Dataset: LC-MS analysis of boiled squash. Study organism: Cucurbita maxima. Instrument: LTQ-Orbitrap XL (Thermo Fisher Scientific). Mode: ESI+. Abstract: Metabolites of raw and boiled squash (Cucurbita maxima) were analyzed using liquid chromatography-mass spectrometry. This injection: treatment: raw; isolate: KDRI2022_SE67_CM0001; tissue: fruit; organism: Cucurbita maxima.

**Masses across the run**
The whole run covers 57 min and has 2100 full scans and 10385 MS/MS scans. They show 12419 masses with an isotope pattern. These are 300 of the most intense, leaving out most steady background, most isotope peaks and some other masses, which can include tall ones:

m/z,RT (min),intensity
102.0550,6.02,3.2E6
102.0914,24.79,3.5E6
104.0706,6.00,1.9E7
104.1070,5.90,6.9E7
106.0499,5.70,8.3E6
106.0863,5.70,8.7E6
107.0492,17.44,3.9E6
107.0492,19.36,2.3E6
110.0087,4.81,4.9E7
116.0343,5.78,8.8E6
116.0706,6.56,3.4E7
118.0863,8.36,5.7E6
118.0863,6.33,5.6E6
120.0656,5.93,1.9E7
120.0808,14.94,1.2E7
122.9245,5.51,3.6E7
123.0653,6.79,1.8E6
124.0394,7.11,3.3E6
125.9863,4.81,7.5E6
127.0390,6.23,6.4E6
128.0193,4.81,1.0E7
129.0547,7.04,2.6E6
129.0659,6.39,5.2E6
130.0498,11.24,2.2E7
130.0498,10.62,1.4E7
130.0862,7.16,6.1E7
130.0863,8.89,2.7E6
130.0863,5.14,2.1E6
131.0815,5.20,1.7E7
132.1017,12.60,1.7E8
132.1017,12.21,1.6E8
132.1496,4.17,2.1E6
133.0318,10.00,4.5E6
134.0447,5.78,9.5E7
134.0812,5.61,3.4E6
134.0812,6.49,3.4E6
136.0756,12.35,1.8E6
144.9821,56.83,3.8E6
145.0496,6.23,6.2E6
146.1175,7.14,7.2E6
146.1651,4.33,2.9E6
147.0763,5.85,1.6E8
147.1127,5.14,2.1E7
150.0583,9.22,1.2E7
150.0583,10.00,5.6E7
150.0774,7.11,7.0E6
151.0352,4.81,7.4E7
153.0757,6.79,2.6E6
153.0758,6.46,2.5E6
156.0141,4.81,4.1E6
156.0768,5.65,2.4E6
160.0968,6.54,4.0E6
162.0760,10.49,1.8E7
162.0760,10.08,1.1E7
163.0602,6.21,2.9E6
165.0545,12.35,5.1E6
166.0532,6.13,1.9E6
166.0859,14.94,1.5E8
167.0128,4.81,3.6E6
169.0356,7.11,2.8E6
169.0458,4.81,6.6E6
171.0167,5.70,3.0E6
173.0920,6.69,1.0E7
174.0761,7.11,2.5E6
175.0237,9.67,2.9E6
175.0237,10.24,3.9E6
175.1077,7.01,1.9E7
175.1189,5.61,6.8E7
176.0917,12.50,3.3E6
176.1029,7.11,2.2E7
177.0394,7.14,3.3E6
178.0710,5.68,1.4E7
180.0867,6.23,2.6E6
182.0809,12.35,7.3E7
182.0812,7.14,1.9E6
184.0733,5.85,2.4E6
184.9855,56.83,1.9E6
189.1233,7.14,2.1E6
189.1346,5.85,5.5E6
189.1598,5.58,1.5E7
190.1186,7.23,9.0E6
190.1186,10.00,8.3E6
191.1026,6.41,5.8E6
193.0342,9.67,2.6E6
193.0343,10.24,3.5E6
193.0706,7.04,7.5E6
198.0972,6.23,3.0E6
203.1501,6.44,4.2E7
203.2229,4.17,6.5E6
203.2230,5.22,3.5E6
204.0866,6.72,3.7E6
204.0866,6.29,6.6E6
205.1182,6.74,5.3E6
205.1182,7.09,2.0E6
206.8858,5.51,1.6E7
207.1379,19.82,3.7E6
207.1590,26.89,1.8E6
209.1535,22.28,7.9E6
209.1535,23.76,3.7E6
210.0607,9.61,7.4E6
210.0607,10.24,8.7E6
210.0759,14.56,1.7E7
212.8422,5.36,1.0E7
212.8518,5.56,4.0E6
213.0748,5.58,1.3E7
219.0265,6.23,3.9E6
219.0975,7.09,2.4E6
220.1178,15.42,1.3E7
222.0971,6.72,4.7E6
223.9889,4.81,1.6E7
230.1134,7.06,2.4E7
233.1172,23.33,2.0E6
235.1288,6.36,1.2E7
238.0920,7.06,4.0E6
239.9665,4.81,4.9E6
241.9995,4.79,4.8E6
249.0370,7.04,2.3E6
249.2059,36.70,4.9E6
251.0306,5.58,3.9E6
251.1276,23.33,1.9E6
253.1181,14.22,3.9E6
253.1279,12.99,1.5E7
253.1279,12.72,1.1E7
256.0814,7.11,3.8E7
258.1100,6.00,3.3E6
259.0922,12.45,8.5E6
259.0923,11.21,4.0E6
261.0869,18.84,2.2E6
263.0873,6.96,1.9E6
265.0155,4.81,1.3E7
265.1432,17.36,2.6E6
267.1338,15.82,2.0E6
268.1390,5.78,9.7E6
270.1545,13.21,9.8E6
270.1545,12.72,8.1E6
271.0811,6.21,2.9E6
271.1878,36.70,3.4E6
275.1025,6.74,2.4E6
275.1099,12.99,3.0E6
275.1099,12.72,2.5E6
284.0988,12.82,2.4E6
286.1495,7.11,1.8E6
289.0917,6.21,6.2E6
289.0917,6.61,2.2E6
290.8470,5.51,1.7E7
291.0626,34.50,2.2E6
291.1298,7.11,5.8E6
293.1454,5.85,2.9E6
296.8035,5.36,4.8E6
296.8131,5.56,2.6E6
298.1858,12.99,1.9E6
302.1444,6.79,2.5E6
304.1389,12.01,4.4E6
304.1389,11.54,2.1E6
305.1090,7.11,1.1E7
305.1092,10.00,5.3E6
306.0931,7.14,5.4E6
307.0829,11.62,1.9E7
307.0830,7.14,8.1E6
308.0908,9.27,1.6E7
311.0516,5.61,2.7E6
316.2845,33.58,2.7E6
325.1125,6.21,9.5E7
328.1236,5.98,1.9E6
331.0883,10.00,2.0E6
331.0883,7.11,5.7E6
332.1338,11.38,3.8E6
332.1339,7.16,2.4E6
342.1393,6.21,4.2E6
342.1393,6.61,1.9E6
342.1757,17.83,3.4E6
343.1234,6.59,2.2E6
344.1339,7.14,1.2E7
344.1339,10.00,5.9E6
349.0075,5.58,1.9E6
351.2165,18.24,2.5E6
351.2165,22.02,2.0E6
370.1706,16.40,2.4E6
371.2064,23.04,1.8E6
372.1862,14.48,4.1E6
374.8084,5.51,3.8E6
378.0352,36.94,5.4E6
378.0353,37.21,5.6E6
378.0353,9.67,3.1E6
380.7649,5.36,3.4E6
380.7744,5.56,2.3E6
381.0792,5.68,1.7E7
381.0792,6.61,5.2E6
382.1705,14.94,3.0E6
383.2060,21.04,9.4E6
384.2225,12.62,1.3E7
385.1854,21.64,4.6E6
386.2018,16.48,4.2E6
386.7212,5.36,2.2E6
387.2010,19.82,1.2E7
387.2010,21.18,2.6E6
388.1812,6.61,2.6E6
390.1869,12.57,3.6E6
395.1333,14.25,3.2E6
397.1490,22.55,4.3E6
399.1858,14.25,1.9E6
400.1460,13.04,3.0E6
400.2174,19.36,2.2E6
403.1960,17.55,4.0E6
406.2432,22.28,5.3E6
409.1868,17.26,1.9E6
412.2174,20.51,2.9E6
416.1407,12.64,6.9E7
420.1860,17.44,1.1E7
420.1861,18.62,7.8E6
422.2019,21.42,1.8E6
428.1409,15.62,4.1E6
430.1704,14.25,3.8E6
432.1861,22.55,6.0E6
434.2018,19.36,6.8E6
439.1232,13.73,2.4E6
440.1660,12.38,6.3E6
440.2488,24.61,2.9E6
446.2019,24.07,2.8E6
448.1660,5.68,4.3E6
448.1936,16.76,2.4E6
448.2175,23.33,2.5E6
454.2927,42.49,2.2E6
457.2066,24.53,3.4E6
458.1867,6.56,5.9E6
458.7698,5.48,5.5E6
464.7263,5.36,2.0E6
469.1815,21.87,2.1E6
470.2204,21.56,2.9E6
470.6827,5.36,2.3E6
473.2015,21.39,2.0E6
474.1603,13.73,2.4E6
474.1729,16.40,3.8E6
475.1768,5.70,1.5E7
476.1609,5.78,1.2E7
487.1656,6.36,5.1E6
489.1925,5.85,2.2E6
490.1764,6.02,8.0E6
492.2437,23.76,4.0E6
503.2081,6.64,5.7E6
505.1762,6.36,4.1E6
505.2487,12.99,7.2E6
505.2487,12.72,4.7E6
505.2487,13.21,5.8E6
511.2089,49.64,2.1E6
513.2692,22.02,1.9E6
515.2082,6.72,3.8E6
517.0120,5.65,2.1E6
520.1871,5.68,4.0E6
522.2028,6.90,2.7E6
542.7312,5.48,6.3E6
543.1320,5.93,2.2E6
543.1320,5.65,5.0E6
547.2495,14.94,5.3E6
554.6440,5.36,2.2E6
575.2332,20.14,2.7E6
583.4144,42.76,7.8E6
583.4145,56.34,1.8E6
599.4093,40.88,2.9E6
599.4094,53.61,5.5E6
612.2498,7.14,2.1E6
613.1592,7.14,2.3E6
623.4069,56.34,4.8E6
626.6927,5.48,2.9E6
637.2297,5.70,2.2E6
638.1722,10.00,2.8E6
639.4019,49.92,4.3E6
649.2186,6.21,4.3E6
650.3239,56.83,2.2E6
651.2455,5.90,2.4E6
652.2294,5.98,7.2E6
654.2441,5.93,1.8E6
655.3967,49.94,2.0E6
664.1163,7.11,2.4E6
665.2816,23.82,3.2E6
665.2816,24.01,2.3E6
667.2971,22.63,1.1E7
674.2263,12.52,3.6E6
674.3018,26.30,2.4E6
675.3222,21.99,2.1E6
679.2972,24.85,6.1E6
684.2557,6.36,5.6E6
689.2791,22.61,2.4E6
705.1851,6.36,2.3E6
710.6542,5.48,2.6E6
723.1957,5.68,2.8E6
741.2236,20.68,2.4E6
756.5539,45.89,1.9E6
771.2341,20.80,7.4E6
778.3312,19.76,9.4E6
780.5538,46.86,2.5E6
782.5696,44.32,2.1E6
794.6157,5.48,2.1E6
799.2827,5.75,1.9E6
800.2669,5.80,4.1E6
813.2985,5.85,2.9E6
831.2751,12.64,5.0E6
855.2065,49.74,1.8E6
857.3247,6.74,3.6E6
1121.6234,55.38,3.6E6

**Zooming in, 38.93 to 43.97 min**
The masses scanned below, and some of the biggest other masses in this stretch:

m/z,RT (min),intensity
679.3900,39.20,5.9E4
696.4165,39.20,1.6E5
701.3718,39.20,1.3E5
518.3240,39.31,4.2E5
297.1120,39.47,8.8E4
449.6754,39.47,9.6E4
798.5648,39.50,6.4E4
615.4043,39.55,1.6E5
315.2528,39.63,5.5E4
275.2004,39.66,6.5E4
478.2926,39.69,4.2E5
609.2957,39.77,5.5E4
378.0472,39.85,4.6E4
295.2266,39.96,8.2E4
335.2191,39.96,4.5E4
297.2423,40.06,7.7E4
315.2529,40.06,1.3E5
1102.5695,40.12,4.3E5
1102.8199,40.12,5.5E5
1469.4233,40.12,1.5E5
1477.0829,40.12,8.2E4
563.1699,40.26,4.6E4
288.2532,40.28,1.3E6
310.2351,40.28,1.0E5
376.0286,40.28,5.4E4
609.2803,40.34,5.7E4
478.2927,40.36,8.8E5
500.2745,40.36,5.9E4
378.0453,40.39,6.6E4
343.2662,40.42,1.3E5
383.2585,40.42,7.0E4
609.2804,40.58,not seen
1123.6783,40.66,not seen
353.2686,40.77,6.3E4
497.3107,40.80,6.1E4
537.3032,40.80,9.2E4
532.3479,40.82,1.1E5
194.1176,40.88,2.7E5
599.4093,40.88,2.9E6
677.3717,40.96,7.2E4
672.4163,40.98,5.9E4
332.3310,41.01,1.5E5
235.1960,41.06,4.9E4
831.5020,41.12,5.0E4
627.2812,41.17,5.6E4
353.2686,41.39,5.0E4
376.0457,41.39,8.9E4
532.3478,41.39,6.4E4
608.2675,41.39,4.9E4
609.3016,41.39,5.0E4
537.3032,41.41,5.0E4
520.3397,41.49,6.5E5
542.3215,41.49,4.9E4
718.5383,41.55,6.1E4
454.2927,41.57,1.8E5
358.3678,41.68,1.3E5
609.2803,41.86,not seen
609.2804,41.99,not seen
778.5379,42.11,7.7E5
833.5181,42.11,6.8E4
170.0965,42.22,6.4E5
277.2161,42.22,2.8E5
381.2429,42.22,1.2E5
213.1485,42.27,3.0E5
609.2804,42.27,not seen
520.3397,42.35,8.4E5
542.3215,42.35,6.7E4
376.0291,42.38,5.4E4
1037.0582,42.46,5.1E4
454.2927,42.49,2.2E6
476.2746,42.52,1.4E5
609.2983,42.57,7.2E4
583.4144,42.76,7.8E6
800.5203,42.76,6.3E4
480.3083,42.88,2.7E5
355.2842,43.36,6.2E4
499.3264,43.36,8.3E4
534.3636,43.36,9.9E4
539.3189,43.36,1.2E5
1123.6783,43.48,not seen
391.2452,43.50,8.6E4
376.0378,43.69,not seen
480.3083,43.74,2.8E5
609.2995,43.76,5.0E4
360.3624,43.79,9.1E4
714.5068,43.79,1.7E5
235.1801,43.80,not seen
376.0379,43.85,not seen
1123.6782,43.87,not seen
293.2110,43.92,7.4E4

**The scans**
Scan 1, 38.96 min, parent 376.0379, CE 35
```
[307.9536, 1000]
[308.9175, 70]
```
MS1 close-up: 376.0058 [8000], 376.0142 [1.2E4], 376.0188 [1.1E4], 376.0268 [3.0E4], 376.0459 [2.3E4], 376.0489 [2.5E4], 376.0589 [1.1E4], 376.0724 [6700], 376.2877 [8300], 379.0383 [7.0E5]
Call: Best ion formula, uncertain: C15H17Cl3N3O2+. This scan alone may not settle the call. Some main peaks are unassigned, so the spectrum may be mixed.

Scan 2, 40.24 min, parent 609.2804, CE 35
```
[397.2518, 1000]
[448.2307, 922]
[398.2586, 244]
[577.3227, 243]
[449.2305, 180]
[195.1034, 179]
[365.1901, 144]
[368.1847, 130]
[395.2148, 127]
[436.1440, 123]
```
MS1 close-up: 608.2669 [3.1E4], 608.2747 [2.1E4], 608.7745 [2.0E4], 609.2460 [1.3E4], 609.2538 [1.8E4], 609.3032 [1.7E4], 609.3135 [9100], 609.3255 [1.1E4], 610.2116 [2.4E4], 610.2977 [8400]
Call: [M+H]+ of C33H40N2O9; best candidate, uncertain: Reserpine, COC(=O)C1C2CC3c4[nH]c5cc(OC)ccc5c4CCN3CC2CC(OC(=O)c2cc(OC)c(OC)c(OC)c2)C1OC. This scan alone may not settle the call.
Possible structures for C33H40N2O9 [M+H]+ (probability): Reserpine, COC(=O)C1C2CC3c4[nH]c5cc(OC)ccc5c4CCN3CC2CC(OC(=O)c2cc(OC)c(OC)c(OC)c2)C1OC, p=56% | Methoserpidine, COC(=O)C1C2CC3c4[nH]c5ccc(OC)cc5c4CCN3CC2CC(OC(=O)c2cc(OC)c(OC)c(OC)c2)C1OC, p=7% | not listed, p=37%
Annotated peaks: m/z 368.1847 C22H26NO4+ | m/z 195.1034 C11H15O3+

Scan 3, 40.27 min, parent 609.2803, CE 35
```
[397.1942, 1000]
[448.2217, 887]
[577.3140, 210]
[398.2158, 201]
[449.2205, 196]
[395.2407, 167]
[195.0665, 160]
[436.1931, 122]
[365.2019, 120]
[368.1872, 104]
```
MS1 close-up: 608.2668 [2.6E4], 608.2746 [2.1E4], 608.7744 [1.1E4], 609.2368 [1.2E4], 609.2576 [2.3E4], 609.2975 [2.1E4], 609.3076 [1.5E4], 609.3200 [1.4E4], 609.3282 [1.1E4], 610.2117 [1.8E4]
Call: [M+H]+ of C33H40N2O9; best candidate, uncertain: Reserpine, COC(=O)C1C2CC3c4[nH]c5cc(OC)ccc5c4CCN3CC2CC(OC(=O)c2cc(OC)c(OC)c(OC)c2)C1OC. This scan alone may not settle the call.
Possible structures for C33H40N2O9 [M+H]+ (probability): Reserpine, COC(=O)C1C2CC3c4[nH]c5cc(OC)ccc5c4CCN3CC2CC(OC(=O)c2cc(OC)c(OC)c(OC)c2)C1OC, p=52% | Methoserpidine, COC(=O)C1C2CC3c4[nH]c5ccc(OC)cc5c4CCN3CC2CC(OC(=O)c2cc(OC)c(OC)c(OC)c2)C1OC, p=22% | not listed, p=26%
Annotated peaks: m/z 436.1931 C22H30NO8+ loss of C11H11NO | m/z 398.2158 C20H32NO7+ | m/z 368.1872 C22H26NO4+ | m/z 365.2019 C26H25N2+ | m/z 195.0665 C10H11O4+

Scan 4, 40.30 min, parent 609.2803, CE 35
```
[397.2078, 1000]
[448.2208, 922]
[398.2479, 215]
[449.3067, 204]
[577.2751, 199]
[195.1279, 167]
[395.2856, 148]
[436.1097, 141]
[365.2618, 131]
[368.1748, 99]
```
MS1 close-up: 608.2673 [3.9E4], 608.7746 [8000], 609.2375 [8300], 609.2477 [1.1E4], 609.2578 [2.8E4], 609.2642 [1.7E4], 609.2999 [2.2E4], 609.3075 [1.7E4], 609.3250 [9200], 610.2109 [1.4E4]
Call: [M+H]+ of C33H40N2O9; best candidate, uncertain: Reserpine, COC(=O)C1C2CC3c4[nH]c5cc(OC)ccc5c4CCN3CC2CC(OC(=O)c2cc(OC)c(OC)c(OC)c2)C1OC. Class: Corynanthean-type alkaloids.
Possible structures for C33H40N2O9 [M+H]+ (probability): Reserpine, COC(=O)C1C2CC3c4[nH]c5cc(OC)ccc5c4CCN3CC2CC(OC(=O)c2cc(OC)c(OC)c(OC)c2)C1OC, p=56% | Methoserpidine, COC(=O)C1C2CC3c4[nH]c5ccc(OC)cc5c4CCN3CC2CC(OC(=O)c2cc(OC)c(OC)c(OC)c2)C1OC, p=6% | not listed, p=38%
Annotated peaks: m/z 449.3067 C30H41O3+ loss of C3N2O6 | m/z 398.2479 C28H32NO+

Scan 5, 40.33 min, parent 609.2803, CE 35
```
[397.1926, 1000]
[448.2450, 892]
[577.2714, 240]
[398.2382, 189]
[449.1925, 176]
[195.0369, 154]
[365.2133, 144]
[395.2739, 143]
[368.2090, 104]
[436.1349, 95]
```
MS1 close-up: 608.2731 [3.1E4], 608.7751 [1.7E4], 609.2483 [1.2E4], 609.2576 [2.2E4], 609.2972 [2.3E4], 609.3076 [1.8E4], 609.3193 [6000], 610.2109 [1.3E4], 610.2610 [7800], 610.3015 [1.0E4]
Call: [M+H]+ of C33H40N2O9; best candidate, uncertain: Reserpine, COC(=O)C1C2CC3c4[nH]c5cc(OC)ccc5c4CCN3CC2CC(OC(=O)c2cc(OC)c(OC)c(OC)c2)C1OC. This scan alone may not settle the call.
Possible structures for C33H40N2O9 [M+H]+ (probability): Reserpine, COC(=O)C1C2CC3c4[nH]c5cc(OC)ccc5c4CCN3CC2CC(OC(=O)c2cc(OC)c(OC)c(OC)c2)C1OC, p=51% | Methoserpidine, COC(=O)C1C2CC3c4[nH]c5ccc(OC)cc5c4CCN3CC2CC(OC(=O)c2cc(OC)c(OC)c(OC)c2)C1OC, p=10% | not listed, p=39%
Annotated peaks: m/z 436.1349 C24H22NO7+ loss of C9H19NO2 | m/z 395.2739 C30H35+ | m/z 368.2090 C19H30NO6+ | m/z 365.2133 C24H29O3+

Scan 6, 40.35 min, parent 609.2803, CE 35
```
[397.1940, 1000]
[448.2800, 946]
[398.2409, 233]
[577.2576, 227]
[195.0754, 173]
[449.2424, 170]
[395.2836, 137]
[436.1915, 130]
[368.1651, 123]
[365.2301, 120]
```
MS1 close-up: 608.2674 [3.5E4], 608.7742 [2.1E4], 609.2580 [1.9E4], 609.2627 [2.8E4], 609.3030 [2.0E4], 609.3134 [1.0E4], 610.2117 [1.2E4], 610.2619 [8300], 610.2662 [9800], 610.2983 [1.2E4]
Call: [M+H]+ of C33H40N2O9; best candidate, uncertain: Reserpine, COC(=O)C1C2CC3c4[nH]c5cc(OC)ccc5c4CCN3CC2CC(OC(=O)c2cc(OC)c(OC)c(OC)c2)C1OC. This scan alone may not settle the call.
Possible structures for C33H40N2O9 [M+H]+ (probability): Reserpine, COC(=O)C1C2CC3c4[nH]c5cc(OC)ccc5c4CCN3CC2CC(OC(=O)c2cc(OC)c(OC)c(OC)c2)C1OC, p=51% | Methoserpidine, COC(=O)C1C2CC3c4[nH]c5ccc(OC)cc5c4CCN3CC2CC(OC(=O)c2cc(OC)c(OC)c(OC)c2)C1OC, p=22% | not listed, p=27%
Annotated peaks: m/z 577.2576 C32H37N2O8+ loss of CH4O | m/z 449.2424 C27H33N2O4+ loss of C6H8O5 | m/z 368.1651 C25H22NO2+ | m/z 195.0754 C9H11N2O3+

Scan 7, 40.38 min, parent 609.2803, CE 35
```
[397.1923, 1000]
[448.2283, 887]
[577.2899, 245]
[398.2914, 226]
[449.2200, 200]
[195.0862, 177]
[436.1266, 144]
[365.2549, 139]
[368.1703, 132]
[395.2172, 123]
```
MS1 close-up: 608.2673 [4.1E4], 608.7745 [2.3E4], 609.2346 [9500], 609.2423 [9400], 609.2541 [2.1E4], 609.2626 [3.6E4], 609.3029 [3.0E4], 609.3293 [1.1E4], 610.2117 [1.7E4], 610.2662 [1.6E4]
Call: [M+H]+ of C33H40N2O9; best candidate, uncertain: Reserpine, COC(=O)C1C2CC3c4[nH]c5cc(OC)ccc5c4CCN3CC2CC(OC(=O)c2cc(OC)c(OC)c(OC)c2)C1OC. This scan alone may not settle the call.
Possible structures for C33H40N2O9 [M+H]+ (probability): Reserpine, COC(=O)C1C2CC3c4[nH]c5cc(OC)ccc5c4CCN3CC2CC(OC(=O)c2cc(OC)c(OC)c(OC)c2)C1OC, p=51% | Methoserpidine, COC(=O)C1C2CC3c4[nH]c5ccc(OC)cc5c4CCN3CC2CC(OC(=O)c2cc(OC)c(OC)c(OC)c2)C1OC, p=17% | not listed, p=32%
Annotated peaks: m/z 448.2283 C31H30NO2+ | m/z 395.2172 C20H31N2O6+ | m/z 368.1703 C18H26NO7+ | m/z 195.0862 C7H15O6+

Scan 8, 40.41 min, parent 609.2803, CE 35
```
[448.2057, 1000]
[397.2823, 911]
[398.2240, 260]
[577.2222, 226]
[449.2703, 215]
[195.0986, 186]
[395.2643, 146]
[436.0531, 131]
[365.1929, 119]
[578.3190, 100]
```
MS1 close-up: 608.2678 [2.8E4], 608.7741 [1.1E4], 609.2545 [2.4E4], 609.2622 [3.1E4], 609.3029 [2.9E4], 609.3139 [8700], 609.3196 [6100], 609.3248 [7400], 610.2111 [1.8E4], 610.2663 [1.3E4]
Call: Tentatively Methoserpidine, COC(=O)C1C2CC3c4[nH]c5ccc(OC)cc5c4CCN3CC2CC(OC(=O)c2cc(OC)c(OC)c(OC)c2)C1OC or a related isomer (C33H40N2O9, [M+H]+). This scan alone may not settle the call.
Annotated peaks: m/z 449.2703 C29H37O4+ loss of C4H4N2O5 | m/z 195.0986 C6H15N2O5+

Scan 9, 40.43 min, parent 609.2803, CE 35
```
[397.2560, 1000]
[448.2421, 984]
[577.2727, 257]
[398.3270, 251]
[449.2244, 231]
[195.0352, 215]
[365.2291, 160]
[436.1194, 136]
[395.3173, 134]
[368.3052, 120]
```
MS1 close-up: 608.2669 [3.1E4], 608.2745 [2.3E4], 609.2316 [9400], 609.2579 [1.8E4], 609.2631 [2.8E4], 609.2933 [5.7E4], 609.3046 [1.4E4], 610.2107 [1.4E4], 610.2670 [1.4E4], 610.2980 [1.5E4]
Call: Best ion formula, uncertain: C33H41N2O9+. This scan alone may not settle the call.

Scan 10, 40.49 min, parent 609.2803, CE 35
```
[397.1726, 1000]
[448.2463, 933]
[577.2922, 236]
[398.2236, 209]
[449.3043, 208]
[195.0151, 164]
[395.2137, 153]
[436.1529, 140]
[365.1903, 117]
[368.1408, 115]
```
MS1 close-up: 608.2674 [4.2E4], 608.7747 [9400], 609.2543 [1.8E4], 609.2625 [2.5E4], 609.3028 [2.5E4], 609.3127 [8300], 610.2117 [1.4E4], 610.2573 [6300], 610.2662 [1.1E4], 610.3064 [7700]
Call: [M+H]+ of C33H40N2O9; best candidate, uncertain: Reserpine, COC(=O)C1C2CC3c4[nH]c5cc(OC)ccc5c4CCN3CC2CC(OC(=O)c2cc(OC)c(OC)c(OC)c2)C1OC. This scan alone may not settle the call.
Possible structures for C33H40N2O9 [M+H]+ (probability): Reserpine, COC(=O)C1C2CC3c4[nH]c5cc(OC)ccc5c4CCN3CC2CC(OC(=O)c2cc(OC)c(OC)c(OC)c2)C1OC, p=52% | Methoserpidine, COC(=O)C1C2CC3c4[nH]c5ccc(OC)cc5c4CCN3CC2CC(OC(=O)c2cc(OC)c(OC)c(OC)c2)C1OC, p=19% | not listed, p=29%
Annotated peaks: m/z 449.3043 C30H41O3+ loss of C3N2O6 | m/z 448.2463 C28H34NO4+ loss of C5H7NO5 | m/z 395.2137 C27H27N2O+ | m/z 195.0151 C5H7O8+

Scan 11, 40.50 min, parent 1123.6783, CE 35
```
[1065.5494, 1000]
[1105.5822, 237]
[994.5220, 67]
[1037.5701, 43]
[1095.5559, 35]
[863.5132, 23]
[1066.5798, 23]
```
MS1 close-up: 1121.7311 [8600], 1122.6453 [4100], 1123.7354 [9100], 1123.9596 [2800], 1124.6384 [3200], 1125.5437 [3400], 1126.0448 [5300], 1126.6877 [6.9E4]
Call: Best ion formula, uncertain: C60H92N8NaO11+. This scan alone may not settle the call. Some main peaks are unassigned, so the spectrum may be mixed.

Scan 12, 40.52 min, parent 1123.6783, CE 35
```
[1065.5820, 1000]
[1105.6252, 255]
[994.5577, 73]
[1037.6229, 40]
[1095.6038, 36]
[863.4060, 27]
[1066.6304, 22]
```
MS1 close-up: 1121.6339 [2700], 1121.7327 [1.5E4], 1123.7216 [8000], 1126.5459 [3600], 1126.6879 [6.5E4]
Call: Best ion formula, uncertain: C60H92N8NaO11+. This scan alone may not settle the call. Some main peaks are unassigned, so the spectrum may be mixed.

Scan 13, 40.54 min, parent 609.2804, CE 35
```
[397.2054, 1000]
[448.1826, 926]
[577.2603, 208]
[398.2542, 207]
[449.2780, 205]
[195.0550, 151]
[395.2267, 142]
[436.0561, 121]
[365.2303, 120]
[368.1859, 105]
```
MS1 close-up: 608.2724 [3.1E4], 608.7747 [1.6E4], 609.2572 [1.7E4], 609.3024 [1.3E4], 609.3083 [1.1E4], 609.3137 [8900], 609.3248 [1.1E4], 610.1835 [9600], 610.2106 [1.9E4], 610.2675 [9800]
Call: [M+H]+ of C33H40N2O9; best candidate, uncertain: Reserpine, COC(=O)C1C2CC3c4[nH]c5cc(OC)ccc5c4CCN3CC2CC(OC(=O)c2cc(OC)c(OC)c(OC)c2)C1OC.
Possible structures for C33H40N2O9 [M+H]+ (probability): Reserpine, COC(=O)C1C2CC3c4[nH]c5cc(OC)ccc5c4CCN3CC2CC(OC(=O)c2cc(OC)c(OC)c(OC)c2)C1OC, p=56% | not listed, p=44%
Annotated peaks: m/z 449.2780 C28H37N2O3+ loss of C5H4O6 | m/z 368.1859 C22H26NO4+ | m/z 195.0550 C12H7N2O+

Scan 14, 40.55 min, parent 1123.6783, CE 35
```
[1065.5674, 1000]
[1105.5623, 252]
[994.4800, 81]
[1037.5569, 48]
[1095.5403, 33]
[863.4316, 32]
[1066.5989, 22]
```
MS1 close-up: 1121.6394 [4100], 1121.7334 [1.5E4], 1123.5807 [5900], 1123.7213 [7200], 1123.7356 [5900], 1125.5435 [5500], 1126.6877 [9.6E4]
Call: Best ion formula, uncertain: C60H92N8NaO11+. This scan alone may not settle the call. Some main peaks are unassigned, so the spectrum may be mixed.

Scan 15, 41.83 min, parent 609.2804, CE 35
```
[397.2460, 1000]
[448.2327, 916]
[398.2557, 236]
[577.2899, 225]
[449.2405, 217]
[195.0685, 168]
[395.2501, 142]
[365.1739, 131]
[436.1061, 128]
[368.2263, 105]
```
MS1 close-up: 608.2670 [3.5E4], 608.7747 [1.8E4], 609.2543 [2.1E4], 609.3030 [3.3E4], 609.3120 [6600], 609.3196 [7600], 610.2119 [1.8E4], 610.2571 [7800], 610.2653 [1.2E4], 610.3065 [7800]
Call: [M+H]+ of C33H40N2O9; best candidate, uncertain: Reserpine, COC(=O)C1C2CC3c4[nH]c5cc(OC)ccc5c4CCN3CC2CC(OC(=O)c2cc(OC)c(OC)c(OC)c2)C1OC. This scan alone may not settle the call.
Possible structures for C33H40N2O9 [M+H]+ (probability): Reserpine, COC(=O)C1C2CC3c4[nH]c5cc(OC)ccc5c4CCN3CC2CC(OC(=O)c2cc(OC)c(OC)c(OC)c2)C1OC, p=57% | Methoserpidine, COC(=O)C1C2CC3c4[nH]c5ccc(OC)cc5c4CCN3CC2CC(OC(=O)c2cc(OC)c(OC)c(OC)c2)C1OC, p=14% | not listed, p=29%
Annotated peaks: m/z 448.2327 C24H34NO7+ loss of C9H7NO2 | m/z 436.1061 C23H18NO8+ loss of C10H23NO

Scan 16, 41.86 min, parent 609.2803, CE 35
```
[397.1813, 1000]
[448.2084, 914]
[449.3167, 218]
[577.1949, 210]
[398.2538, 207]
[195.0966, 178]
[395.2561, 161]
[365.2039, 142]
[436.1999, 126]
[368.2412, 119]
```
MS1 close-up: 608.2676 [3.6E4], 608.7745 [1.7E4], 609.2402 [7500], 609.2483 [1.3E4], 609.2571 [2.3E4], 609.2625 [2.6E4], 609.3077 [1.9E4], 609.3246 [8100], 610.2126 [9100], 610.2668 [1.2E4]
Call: [M+H]+ of C33H40N2O9; best candidate, uncertain: Reserpine, COC(=O)C1C2CC3c4[nH]c5cc(OC)ccc5c4CCN3CC2CC(OC(=O)c2cc(OC)c(OC)c(OC)c2)C1OC. This scan alone may not settle the call.
Possible structures for C33H40N2O9 [M+H]+ (probability): Reserpine, COC(=O)C1C2CC3c4[nH]c5cc(OC)ccc5c4CCN3CC2CC(OC(=O)c2cc(OC)c(OC)c(OC)c2)C1OC, p=51% | Methoserpidine, COC(=O)C1C2CC3c4[nH]c5ccc(OC)cc5c4CCN3CC2CC(OC(=O)c2cc(OC)c(OC)c(OC)c2)C1OC, p=20% | COC(=O)C1C2CC3c4[nH]c5cc(CO)ccc5c4CCN3CC2CC(OC(=O)c2cc(OC)c(OC)c(OC)c2)C1OC, p=3% | not listed, p=26%
Annotated peaks: m/z 397.1813 C27H25O3+ | m/z 368.2412 C20H34NO5+ | m/z 195.0966 C6H15N2O5+

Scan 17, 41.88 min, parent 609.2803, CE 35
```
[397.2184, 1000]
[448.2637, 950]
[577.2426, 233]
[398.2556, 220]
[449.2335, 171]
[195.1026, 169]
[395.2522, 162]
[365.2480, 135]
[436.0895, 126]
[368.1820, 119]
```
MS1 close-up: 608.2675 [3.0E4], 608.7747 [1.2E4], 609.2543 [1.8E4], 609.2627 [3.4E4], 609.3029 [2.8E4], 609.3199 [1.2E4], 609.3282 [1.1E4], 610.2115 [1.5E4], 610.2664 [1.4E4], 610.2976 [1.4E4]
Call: Best ion formula, uncertain: C33H41N2O9+. Class: Corynanthean-type alkaloids.
Annotated peaks: m/z 449.2335 C28H33O5+ loss of C5H8N2O4 | m/z 448.2637 C32H34NO+ | m/z 395.2522 C21H35N2O5+ | m/z 365.2480 C25H33O2+ | m/z 195.1026 C11H15O3+

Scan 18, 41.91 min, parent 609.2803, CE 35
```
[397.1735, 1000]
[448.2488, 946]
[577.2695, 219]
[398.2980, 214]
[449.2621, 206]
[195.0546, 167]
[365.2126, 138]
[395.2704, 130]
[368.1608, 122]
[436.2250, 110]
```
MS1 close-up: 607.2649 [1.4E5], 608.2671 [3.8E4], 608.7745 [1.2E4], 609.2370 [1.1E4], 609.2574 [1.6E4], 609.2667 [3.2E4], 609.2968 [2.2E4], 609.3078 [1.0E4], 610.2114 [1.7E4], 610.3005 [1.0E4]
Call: [M+H]+ of C33H40N2O9; best candidate, uncertain: Reserpine, COC(=O)C1C2CC3c4[nH]c5cc(OC)ccc5c4CCN3CC2CC(OC(=O)c2cc(OC)c(OC)c(OC)c2)C1OC. This scan alone may not settle the call.
Possible structures for C33H40N2O9 [M+H]+ (probability): Reserpine, COC(=O)C1C2CC3c4[nH]c5cc(OC)ccc5c4CCN3CC2CC(OC(=O)c2cc(OC)c(OC)c(OC)c2)C1OC, p=54% | Methoserpidine, COC(=O)C1C2CC3c4[nH]c5ccc(OC)cc5c4CCN3CC2CC(OC(=O)c2cc(OC)c(OC)c(OC)c2)C1OC, p=13% | not listed, p=33%
Annotated peaks: m/z 448.2488 C28H34NO4+ loss of C5H7NO5 | m/z 436.2250 C30H30NO2+ | m/z 365.2126 C24H29O3+ | m/z 195.0546 C12H7N2O+

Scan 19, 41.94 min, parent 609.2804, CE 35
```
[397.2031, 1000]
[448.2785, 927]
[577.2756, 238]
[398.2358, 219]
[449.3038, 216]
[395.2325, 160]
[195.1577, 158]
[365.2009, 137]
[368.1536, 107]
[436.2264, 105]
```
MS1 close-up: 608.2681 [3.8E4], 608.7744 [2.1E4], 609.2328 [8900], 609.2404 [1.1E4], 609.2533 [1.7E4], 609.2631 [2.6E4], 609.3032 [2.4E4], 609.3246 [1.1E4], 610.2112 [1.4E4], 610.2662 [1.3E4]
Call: [M+H]+ of C33H40N2O9; best candidate, uncertain: Reserpine, COC(=O)C1C2CC3c4[nH]c5cc(OC)ccc5c4CCN3CC2CC(OC(=O)c2cc(OC)c(OC)c(OC)c2)C1OC. This scan alone may not settle the call.
Possible structures for C33H40N2O9 [M+H]+ (probability): Reserpine, COC(=O)C1C2CC3c4[nH]c5cc(OC)ccc5c4CCN3CC2CC(OC(=O)c2cc(OC)c(OC)c(OC)c2)C1OC, p=54% | Methoserpidine, COC(=O)C1C2CC3c4[nH]c5ccc(OC)cc5c4CCN3CC2CC(OC(=O)c2cc(OC)c(OC)c(OC)c2)C1OC, p=10% | not listed, p=36%
Annotated peaks: m/z 449.3038 C30H41O3+ loss of C3N2O6 | m/z 436.2264 C30H30NO2+ | m/z 397.2031 C24H29O5+ | m/z 395.2325 C24H31N2O3+ | m/z 365.2009 C26H25N2+

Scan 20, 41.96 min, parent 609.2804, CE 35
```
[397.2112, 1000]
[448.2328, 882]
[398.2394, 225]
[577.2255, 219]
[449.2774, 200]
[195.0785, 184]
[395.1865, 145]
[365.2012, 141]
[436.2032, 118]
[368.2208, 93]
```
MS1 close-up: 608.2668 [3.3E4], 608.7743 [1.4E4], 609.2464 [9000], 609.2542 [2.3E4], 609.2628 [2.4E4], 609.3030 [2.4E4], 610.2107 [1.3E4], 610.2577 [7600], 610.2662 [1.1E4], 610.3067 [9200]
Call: Best ion formula, uncertain: C33H41N2O9+.
Possible structures for C33H40N2O9 [M+H]+ (probability): Methoserpidine, COC(=O)C1C2CC3c4[nH]c5ccc(OC)cc5c4CCN3CC2CC(OC(=O)c2cc(OC)c(OC)c(OC)c2)C1OC, p=31% | Reserpine, COC(=O)C1C2CC3c4[nH]c5cc(OC)ccc5c4CCN3CC2CC(OC(=O)c2cc(OC)c(OC)c(OC)c2)C1OC, p=11% | not listed, p=58%
Annotated peaks: m/z 448.2328 C24H34NO7+ loss of C9H7NO2 | m/z 397.2112 C23H29N2O4+ | m/z 395.1865 C24H27O5+ | m/z 368.2208 C23H30NO3+ | m/z 365.2012 C26H25N2+ | m/z 195.0785 C14H11O+

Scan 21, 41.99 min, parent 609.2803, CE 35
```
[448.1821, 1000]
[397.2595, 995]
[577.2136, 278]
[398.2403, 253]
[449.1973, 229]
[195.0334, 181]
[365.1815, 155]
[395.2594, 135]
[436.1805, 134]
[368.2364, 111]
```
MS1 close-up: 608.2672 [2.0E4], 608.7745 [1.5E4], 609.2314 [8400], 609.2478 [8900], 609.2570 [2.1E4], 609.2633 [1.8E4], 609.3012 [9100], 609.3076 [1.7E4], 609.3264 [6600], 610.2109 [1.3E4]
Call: [M+H]+ of C33H40N2O9; best candidate, uncertain: Reserpine, COC(=O)C1C2CC3c4[nH]c5cc(OC)ccc5c4CCN3CC2CC(OC(=O)c2cc(OC)c(OC)c(OC)c2)C1OC. This scan alone may not settle the call.
Possible structures for C33H40N2O9 [M+H]+ (probability): Reserpine, COC(=O)C1C2CC3c4[nH]c5cc(OC)ccc5c4CCN3CC2CC(OC(=O)c2cc(OC)c(OC)c(OC)c2)C1OC, p=50% | Methoserpidine, COC(=O)C1C2CC3c4[nH]c5ccc(OC)cc5c4CCN3CC2CC(OC(=O)c2cc(OC)c(OC)c(OC)c2)C1OC, p=11% | not listed, p=39%
Annotated peaks: m/z 449.1973 C27H29O6+ loss of C6H12N2O3 | m/z 395.2594 C26H35O3+ | m/z 368.2364 C27H30N+ | m/z 365.1815 C16H29O9+

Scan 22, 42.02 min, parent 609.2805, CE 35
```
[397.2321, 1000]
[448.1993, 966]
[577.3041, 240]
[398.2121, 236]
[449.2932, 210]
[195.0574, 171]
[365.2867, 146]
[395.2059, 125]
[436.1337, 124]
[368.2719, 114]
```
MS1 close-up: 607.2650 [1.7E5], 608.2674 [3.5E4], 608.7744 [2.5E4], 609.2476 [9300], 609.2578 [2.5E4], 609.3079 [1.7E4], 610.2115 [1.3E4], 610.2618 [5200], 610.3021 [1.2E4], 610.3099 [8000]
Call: [M+H]+ of C33H40N2O9; best candidate, uncertain: Reserpine, COC(=O)C1C2CC3c4[nH]c5cc(OC)ccc5c4CCN3CC2CC(OC(=O)c2cc(OC)c(OC)c(OC)c2)C1OC. This scan alone may not settle the call.
Possible structures for C33H40N2O9 [M+H]+ (probability): Reserpine, COC(=O)C1C2CC3c4[nH]c5cc(OC)ccc5c4CCN3CC2CC(OC(=O)c2cc(OC)c(OC)c(OC)c2)C1OC, p=57% | Methoserpidine, COC(=O)C1C2CC3c4[nH]c5ccc(OC)cc5c4CCN3CC2CC(OC(=O)c2cc(OC)c(OC)c(OC)c2)C1OC, p=14% | not listed, p=29%
Annotated peaks: m/z 398.2121 C27H28NO2+ | m/z 397.2321 C20H33N2O6+ | m/z 365.2867 C26H37O+

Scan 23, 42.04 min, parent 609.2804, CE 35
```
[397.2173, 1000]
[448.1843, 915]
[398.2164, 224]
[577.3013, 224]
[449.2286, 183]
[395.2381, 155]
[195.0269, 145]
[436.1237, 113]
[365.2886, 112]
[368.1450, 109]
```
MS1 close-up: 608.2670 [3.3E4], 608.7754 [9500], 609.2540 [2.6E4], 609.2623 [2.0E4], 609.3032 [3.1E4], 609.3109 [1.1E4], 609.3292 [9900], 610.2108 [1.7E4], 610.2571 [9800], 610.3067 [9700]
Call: Best ion formula, uncertain: C33H41N2O9+.
Annotated peaks: m/z 398.2164 C20H32NO7+ | m/z 195.0269 C9H7O5+

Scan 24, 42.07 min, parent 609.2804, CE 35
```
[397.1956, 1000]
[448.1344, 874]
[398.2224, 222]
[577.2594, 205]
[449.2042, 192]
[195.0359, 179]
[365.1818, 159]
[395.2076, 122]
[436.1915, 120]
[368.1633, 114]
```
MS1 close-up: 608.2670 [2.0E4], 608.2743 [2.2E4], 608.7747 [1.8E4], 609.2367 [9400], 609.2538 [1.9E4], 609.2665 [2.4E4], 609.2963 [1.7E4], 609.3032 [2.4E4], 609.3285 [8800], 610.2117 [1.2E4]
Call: [M+H]+ of C33H40N2O9; best candidate, uncertain: Reserpine, COC(=O)C1C2CC3c4[nH]c5cc(OC)ccc5c4CCN3CC2CC(OC(=O)c2cc(OC)c(OC)c(OC)c2)C1OC. This scan alone may not settle the call.
Possible structures for C33H40N2O9 [M+H]+ (probability): Reserpine, COC(=O)C1C2CC3c4[nH]c5cc(OC)ccc5c4CCN3CC2CC(OC(=O)c2cc(OC)c(OC)c(OC)c2)C1OC, p=50% | Methoserpidine, COC(=O)C1C2CC3c4[nH]c5ccc(OC)cc5c4CCN3CC2CC(OC(=O)c2cc(OC)c(OC)c(OC)c2)C1OC, p=16% | COC(=O)C1=C(OC)C(OC(=O)c2cc(OC)c(OC)c(OC)c2)CC2CN3CCC4c5ccc(OC)cc5NC4C3CC12, p=3% | not listed, p=31%
Annotated peaks: m/z 577.2594 C32H37N2O8+ loss of CH4O | m/z 395.2076 C21H31O7+ | m/z 368.1633 C25H22NO2+ | m/z 365.1818 C16H29O9+

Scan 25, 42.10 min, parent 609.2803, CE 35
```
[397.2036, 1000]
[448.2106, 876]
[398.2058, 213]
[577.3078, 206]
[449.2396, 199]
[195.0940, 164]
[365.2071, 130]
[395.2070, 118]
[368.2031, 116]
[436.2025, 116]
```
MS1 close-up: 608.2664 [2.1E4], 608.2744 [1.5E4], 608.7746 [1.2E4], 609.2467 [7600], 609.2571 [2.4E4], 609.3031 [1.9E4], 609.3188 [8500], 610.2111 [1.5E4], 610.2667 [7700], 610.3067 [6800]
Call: [M+H]+ of C33H40N2O9; probably Reserpine, COC(=O)C1C2CC3c4[nH]c5cc(OC)ccc5c4CCN3CC2CC(OC(=O)c2cc(OC)c(OC)c(OC)c2)C1OC or a near isomer. This scan alone may not settle the call.
Possible structures for C33H40N2O9 [M+H]+ (probability): Reserpine, COC(=O)C1C2CC3c4[nH]c5cc(OC)ccc5c4CCN3CC2CC(OC(=O)c2cc(OC)c(OC)c(OC)c2)C1OC, p=40% | Methoserpidine, COC(=O)C1C2CC3c4[nH]c5ccc(OC)cc5c4CCN3CC2CC(OC(=O)c2cc(OC)c(OC)c(OC)c2)C1OC, p=14% | COC(=O)C1=C(OC)C(OC(=O)c2cc(OC)c(OC)c(OC)c2)CC2CN3CCC4c5ccc(OC)cc5NC4C3CC12, p=3% | not listed, p=43%
Annotated peaks: m/z 448.2106 C27H30NO5+ loss of C6H11NO4 | m/z 395.2070 C21H31O7+ | m/z 365.2071 C19H29N2O5+

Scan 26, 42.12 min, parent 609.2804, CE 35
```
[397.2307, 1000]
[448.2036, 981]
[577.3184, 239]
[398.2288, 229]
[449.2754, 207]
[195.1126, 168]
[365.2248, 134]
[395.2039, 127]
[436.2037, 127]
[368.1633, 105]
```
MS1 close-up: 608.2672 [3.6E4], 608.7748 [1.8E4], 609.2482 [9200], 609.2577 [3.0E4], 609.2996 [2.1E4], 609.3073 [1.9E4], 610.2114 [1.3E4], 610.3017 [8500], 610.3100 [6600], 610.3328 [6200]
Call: Best ion formula, uncertain: C33H41N2O9+.
Annotated peaks: m/z 368.1633 C25H22NO2+ | m/z 195.1126 C10H15N2O2+

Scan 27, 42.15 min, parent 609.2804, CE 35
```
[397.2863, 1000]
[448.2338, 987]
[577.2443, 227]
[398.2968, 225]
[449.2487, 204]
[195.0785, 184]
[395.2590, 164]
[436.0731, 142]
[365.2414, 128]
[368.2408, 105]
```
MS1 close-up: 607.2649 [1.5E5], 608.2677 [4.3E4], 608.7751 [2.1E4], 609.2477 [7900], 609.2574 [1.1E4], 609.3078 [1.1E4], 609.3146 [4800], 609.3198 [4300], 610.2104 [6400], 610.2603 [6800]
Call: [M+H]+ of C33H40N2O9; best candidate, uncertain: Reserpine, COC(=O)C1C2CC3c4[nH]c5cc(OC)ccc5c4CCN3CC2CC(OC(=O)c2cc(OC)c(OC)c(OC)c2)C1OC. This scan alone may not settle the call.
Possible structures for C33H40N2O9 [M+H]+ (probability): Reserpine, COC(=O)C1C2CC3c4[nH]c5cc(OC)ccc5c4CCN3CC2CC(OC(=O)c2cc(OC)c(OC)c(OC)c2)C1OC, p=51% | Methoserpidine, COC(=O)C1C2CC3c4[nH]c5ccc(OC)cc5c4CCN3CC2CC(OC(=O)c2cc(OC)c(OC)c(OC)c2)C1OC, p=21% | not listed, p=28%
Annotated peaks: m/z 448.2338 C24H34NO7+ loss of C9H7NO2 | m/z 395.2590 C26H35O3+ | m/z 365.2414 C20H33N2O4+ | m/z 195.0785 C14H11O+

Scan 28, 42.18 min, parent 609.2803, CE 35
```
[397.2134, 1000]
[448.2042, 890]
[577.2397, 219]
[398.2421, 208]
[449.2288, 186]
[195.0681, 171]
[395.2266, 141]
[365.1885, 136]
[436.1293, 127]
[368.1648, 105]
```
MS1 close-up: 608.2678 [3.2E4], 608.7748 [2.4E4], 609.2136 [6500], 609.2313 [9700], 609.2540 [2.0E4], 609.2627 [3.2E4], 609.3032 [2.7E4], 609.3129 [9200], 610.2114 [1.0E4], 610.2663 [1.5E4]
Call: [M+H]+ of C33H40N2O9; best candidate, uncertain: Reserpine, COC(=O)C1C2CC3c4[nH]c5cc(OC)ccc5c4CCN3CC2CC(OC(=O)c2cc(OC)c(OC)c(OC)c2)C1OC.
Possible structures for C33H40N2O9 [M+H]+ (probability): Reserpine, COC(=O)C1C2CC3c4[nH]c5cc(OC)ccc5c4CCN3CC2CC(OC(=O)c2cc(OC)c(OC)c(OC)c2)C1OC, p=68% | Methoserpidine, COC(=O)C1C2CC3c4[nH]c5ccc(OC)cc5c4CCN3CC2CC(OC(=O)c2cc(OC)c(OC)c(OC)c2)C1OC, p=11% | COC(=O)C1=C2Nc3cc(OC)c(OC)cc3C23CCN2CCCC(C(C)OC(=O)c4cc(OC)c(OC)c(OC)c4)(C1)C23 (in silico), p=3% | not listed, p=18%
Annotated peaks: m/z 368.1648 C25H22NO2+

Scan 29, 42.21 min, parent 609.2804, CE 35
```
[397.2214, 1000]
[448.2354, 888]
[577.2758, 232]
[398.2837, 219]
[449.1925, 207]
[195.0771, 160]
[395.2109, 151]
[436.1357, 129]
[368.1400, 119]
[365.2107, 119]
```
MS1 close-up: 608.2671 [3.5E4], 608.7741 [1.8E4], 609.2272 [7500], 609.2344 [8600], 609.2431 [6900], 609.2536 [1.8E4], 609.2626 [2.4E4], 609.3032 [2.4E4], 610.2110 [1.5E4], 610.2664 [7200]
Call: [M+H]+ of C33H40N2O9; best candidate, uncertain: Reserpine, COC(=O)C1C2CC3c4[nH]c5cc(OC)ccc5c4CCN3CC2CC(OC(=O)c2cc(OC)c(OC)c(OC)c2)C1OC. This scan alone may not settle the call.
Possible structures for C33H40N2O9 [M+H]+ (probability): Reserpine, COC(=O)C1C2CC3c4[nH]c5cc(OC)ccc5c4CCN3CC2CC(OC(=O)c2cc(OC)c(OC)c(OC)c2)C1OC, p=63% | Methoserpidine, COC(=O)C1C2CC3c4[nH]c5ccc(OC)cc5c4CCN3CC2CC(OC(=O)c2cc(OC)c(OC)c(OC)c2)C1OC, p=10% | not listed, p=27%
Annotated peaks: m/z 448.2354 C24H34NO7+ loss of C9H7NO2 | m/z 436.1357 C24H22NO7+ loss of C9H19NO2 | m/z 398.2837 C29H36N+ | m/z 395.2109 C27H27N2O+ | m/z 195.0771 C9H11N2O3+

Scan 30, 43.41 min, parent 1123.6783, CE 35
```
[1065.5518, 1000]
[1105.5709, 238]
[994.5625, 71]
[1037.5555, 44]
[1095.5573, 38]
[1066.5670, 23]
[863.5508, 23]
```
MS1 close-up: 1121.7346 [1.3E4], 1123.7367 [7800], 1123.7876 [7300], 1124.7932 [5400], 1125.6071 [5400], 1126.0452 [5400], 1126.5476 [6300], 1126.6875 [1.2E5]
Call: Best ion formula, uncertain: C60H92N8NaO11+. This scan alone may not settle the call. Some main peaks are unassigned, so the spectrum may be mixed.

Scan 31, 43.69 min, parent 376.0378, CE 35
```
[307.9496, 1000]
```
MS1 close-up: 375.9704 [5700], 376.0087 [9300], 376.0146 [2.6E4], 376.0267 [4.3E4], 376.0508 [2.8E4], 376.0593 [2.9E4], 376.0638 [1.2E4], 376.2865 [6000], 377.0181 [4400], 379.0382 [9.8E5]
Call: Best ion formula, uncertain: C15H17Cl3N3O2+. This scan alone may not settle the call. Some main peaks are unassigned, so the spectrum may be mixed.

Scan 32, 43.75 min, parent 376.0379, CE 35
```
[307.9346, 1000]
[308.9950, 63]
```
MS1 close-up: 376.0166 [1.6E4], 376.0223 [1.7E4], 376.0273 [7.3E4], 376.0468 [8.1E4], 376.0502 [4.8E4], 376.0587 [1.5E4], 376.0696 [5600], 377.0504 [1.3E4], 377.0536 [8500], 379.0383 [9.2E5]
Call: Best ion formula, uncertain: C15H17Cl3N3O2+. This scan alone may not settle the call. Some main peaks are unassigned, so the spectrum may be mixed.

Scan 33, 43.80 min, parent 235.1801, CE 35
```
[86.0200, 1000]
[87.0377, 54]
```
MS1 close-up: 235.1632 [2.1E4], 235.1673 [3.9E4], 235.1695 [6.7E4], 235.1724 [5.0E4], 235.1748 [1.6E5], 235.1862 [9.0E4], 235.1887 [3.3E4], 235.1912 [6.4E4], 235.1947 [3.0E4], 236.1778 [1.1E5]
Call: Best ion formula, uncertain: C14H23N2O+. Some main peaks are unassigned, so the spectrum may be mixed.

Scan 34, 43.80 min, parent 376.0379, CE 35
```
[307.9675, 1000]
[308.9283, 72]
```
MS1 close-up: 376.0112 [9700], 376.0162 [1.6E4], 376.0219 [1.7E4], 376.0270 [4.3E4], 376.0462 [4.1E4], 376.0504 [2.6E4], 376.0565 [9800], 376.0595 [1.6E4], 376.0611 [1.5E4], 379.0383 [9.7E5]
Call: Likely Prochloraz, CCCN(CCOc1c(Cl)cc(Cl)cc1Cl)C(=O)n1ccnc1 (C15H16Cl3N3O2, [M+H]+). This scan alone may not settle the call.
Possible structures for C15H16Cl3N3O2 [M+H]+ (probability): Prochloraz, CCCN(CCOc1c(Cl)cc(Cl)cc1Cl)C(=O)n1ccnc1, p=83% | not listed, p=17%

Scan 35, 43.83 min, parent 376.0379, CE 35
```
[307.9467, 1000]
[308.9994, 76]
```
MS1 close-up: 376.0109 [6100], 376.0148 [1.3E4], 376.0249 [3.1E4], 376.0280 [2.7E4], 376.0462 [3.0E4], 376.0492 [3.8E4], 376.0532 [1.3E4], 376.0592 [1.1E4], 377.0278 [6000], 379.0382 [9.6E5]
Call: Best ion formula, uncertain: C15H17Cl3N3O2+. This scan alone may not settle the call. Some main peaks are unassigned, so the spectrum may be mixed.

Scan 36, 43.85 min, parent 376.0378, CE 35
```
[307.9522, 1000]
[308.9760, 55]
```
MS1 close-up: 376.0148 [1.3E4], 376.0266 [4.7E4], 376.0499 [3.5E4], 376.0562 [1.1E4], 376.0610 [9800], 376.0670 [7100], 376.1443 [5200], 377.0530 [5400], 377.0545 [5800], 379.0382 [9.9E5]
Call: Best ion formula, uncertain: C15H17Cl3N3O2+. This scan alone may not settle the call. Some main peaks are unassigned, so the spectrum may be mixed.

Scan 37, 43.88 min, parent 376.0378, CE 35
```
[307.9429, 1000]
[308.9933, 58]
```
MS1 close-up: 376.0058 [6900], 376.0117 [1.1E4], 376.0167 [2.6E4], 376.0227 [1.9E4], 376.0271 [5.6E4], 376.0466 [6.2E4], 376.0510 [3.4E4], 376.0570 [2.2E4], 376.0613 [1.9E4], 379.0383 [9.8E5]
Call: Best ion formula, uncertain: C15H17Cl3N3O2+. This scan alone may not settle the call. Some main peaks are unassigned, so the spectrum may be mixed.

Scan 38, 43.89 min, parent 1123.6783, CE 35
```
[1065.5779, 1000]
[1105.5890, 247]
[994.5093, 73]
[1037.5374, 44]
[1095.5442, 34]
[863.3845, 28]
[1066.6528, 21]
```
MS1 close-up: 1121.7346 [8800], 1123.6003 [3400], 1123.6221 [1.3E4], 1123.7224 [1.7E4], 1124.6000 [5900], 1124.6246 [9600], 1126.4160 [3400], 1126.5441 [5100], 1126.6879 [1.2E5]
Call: Best ion formula, uncertain: C60H92N8NaO11+. This scan alone may not settle the call. Some main peaks are unassigned, so the spectrum may be mixed.

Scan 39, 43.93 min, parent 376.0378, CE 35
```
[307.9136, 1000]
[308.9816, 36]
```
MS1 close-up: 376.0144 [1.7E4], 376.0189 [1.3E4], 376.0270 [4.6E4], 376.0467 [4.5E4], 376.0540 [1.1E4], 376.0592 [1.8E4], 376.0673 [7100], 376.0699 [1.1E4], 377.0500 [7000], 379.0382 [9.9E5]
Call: Reads as inorganic or metal-containing ion. This scan alone may not settle the call.

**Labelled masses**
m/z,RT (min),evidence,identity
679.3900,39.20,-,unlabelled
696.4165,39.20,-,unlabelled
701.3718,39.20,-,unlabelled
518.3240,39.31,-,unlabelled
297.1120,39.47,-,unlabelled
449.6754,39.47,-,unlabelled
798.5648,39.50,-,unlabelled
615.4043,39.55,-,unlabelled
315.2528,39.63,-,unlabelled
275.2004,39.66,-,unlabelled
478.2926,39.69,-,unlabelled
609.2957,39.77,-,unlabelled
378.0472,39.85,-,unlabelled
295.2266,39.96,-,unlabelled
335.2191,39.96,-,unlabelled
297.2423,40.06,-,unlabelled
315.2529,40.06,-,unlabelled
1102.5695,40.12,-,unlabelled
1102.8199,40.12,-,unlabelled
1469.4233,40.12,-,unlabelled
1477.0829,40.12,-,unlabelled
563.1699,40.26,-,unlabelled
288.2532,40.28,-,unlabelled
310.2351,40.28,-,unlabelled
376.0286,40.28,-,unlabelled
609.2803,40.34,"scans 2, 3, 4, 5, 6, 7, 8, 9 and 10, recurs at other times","tentatively Reserpine, C33H40N2O9 [M+H]+, often an added standard (perhaps background, or a peak's tail)"
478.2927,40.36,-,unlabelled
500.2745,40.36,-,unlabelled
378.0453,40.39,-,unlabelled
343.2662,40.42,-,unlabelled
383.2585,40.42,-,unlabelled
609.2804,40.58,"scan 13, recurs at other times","tentatively Reserpine, C33H40N2O9 [M+H]+, often an added standard (not in the survey scan, so doubtful) (perhaps background, or a peak's tail)"
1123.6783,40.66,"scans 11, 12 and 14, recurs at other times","tentatively C60H92N8NaO11+ (the spectrum may be mixed) (not in the survey scan, so doubtful) (perhaps background, or a peak's tail)"
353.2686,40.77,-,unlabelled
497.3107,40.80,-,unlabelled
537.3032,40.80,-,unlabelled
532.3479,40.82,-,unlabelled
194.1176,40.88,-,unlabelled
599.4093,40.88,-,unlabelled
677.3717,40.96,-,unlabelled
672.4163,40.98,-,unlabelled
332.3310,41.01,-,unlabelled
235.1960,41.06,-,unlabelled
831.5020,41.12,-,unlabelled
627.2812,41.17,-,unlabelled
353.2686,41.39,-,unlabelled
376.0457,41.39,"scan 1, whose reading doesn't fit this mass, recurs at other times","unlabelled (perhaps background, or a peak's tail)"
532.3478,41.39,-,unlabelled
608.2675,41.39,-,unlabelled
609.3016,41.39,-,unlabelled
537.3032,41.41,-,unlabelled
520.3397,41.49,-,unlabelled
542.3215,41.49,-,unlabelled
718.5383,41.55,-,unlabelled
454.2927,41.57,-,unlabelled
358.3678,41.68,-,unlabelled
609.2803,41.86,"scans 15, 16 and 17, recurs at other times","tentatively Reserpine, C33H40N2O9 [M+H]+, often an added standard (not in the survey scan, so doubtful) (perhaps background, or a peak's tail)"
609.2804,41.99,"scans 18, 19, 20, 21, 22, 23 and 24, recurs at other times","tentatively Reserpine, C33H40N2O9 [M+H]+, often an added standard (not in the survey scan, so doubtful) (perhaps background, or a peak's tail)"
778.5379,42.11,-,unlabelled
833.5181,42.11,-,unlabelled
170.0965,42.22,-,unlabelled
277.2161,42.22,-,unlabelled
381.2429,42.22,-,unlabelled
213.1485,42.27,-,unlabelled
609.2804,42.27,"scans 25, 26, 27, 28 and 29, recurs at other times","likely Reserpine or an isomer, C33H40N2O9 [M+H]+, often an added standard (not in the survey scan, so doubtful) (perhaps background, or a peak's tail)"
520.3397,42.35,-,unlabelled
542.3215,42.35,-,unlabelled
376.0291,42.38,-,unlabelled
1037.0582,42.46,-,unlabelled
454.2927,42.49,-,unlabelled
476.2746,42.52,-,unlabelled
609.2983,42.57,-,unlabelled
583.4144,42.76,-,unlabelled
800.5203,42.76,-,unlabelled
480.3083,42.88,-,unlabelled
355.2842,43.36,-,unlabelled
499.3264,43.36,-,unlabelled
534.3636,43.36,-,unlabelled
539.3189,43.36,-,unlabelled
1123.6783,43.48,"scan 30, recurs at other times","tentatively C60H92N8NaO11+ (the spectrum may be mixed) (not in the survey scan, so doubtful) (perhaps background, or a peak's tail)"
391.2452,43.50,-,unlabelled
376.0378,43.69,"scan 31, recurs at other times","tentatively C15H17Cl3N3O2+ (the spectrum may be mixed) (not in the survey scan, so doubtful) (perhaps background, or a peak's tail)"
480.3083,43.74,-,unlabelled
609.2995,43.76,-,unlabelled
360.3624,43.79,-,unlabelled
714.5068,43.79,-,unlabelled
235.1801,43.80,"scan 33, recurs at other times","tentatively C14H23N2O+ (the spectrum may be mixed) (not in the survey scan, so doubtful) (perhaps background, or a peak's tail)"
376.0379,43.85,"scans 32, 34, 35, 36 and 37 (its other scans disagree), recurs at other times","likely Prochloraz, C15H16Cl3N3O2 [M+H]+ (not in the survey scan, so doubtful) (perhaps background, or a peak's tail)"
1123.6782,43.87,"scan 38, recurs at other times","tentatively C60H92N8NaO11+ (the spectrum may be mixed) (not in the survey scan, so doubtful) (perhaps background, or a peak's tail)"
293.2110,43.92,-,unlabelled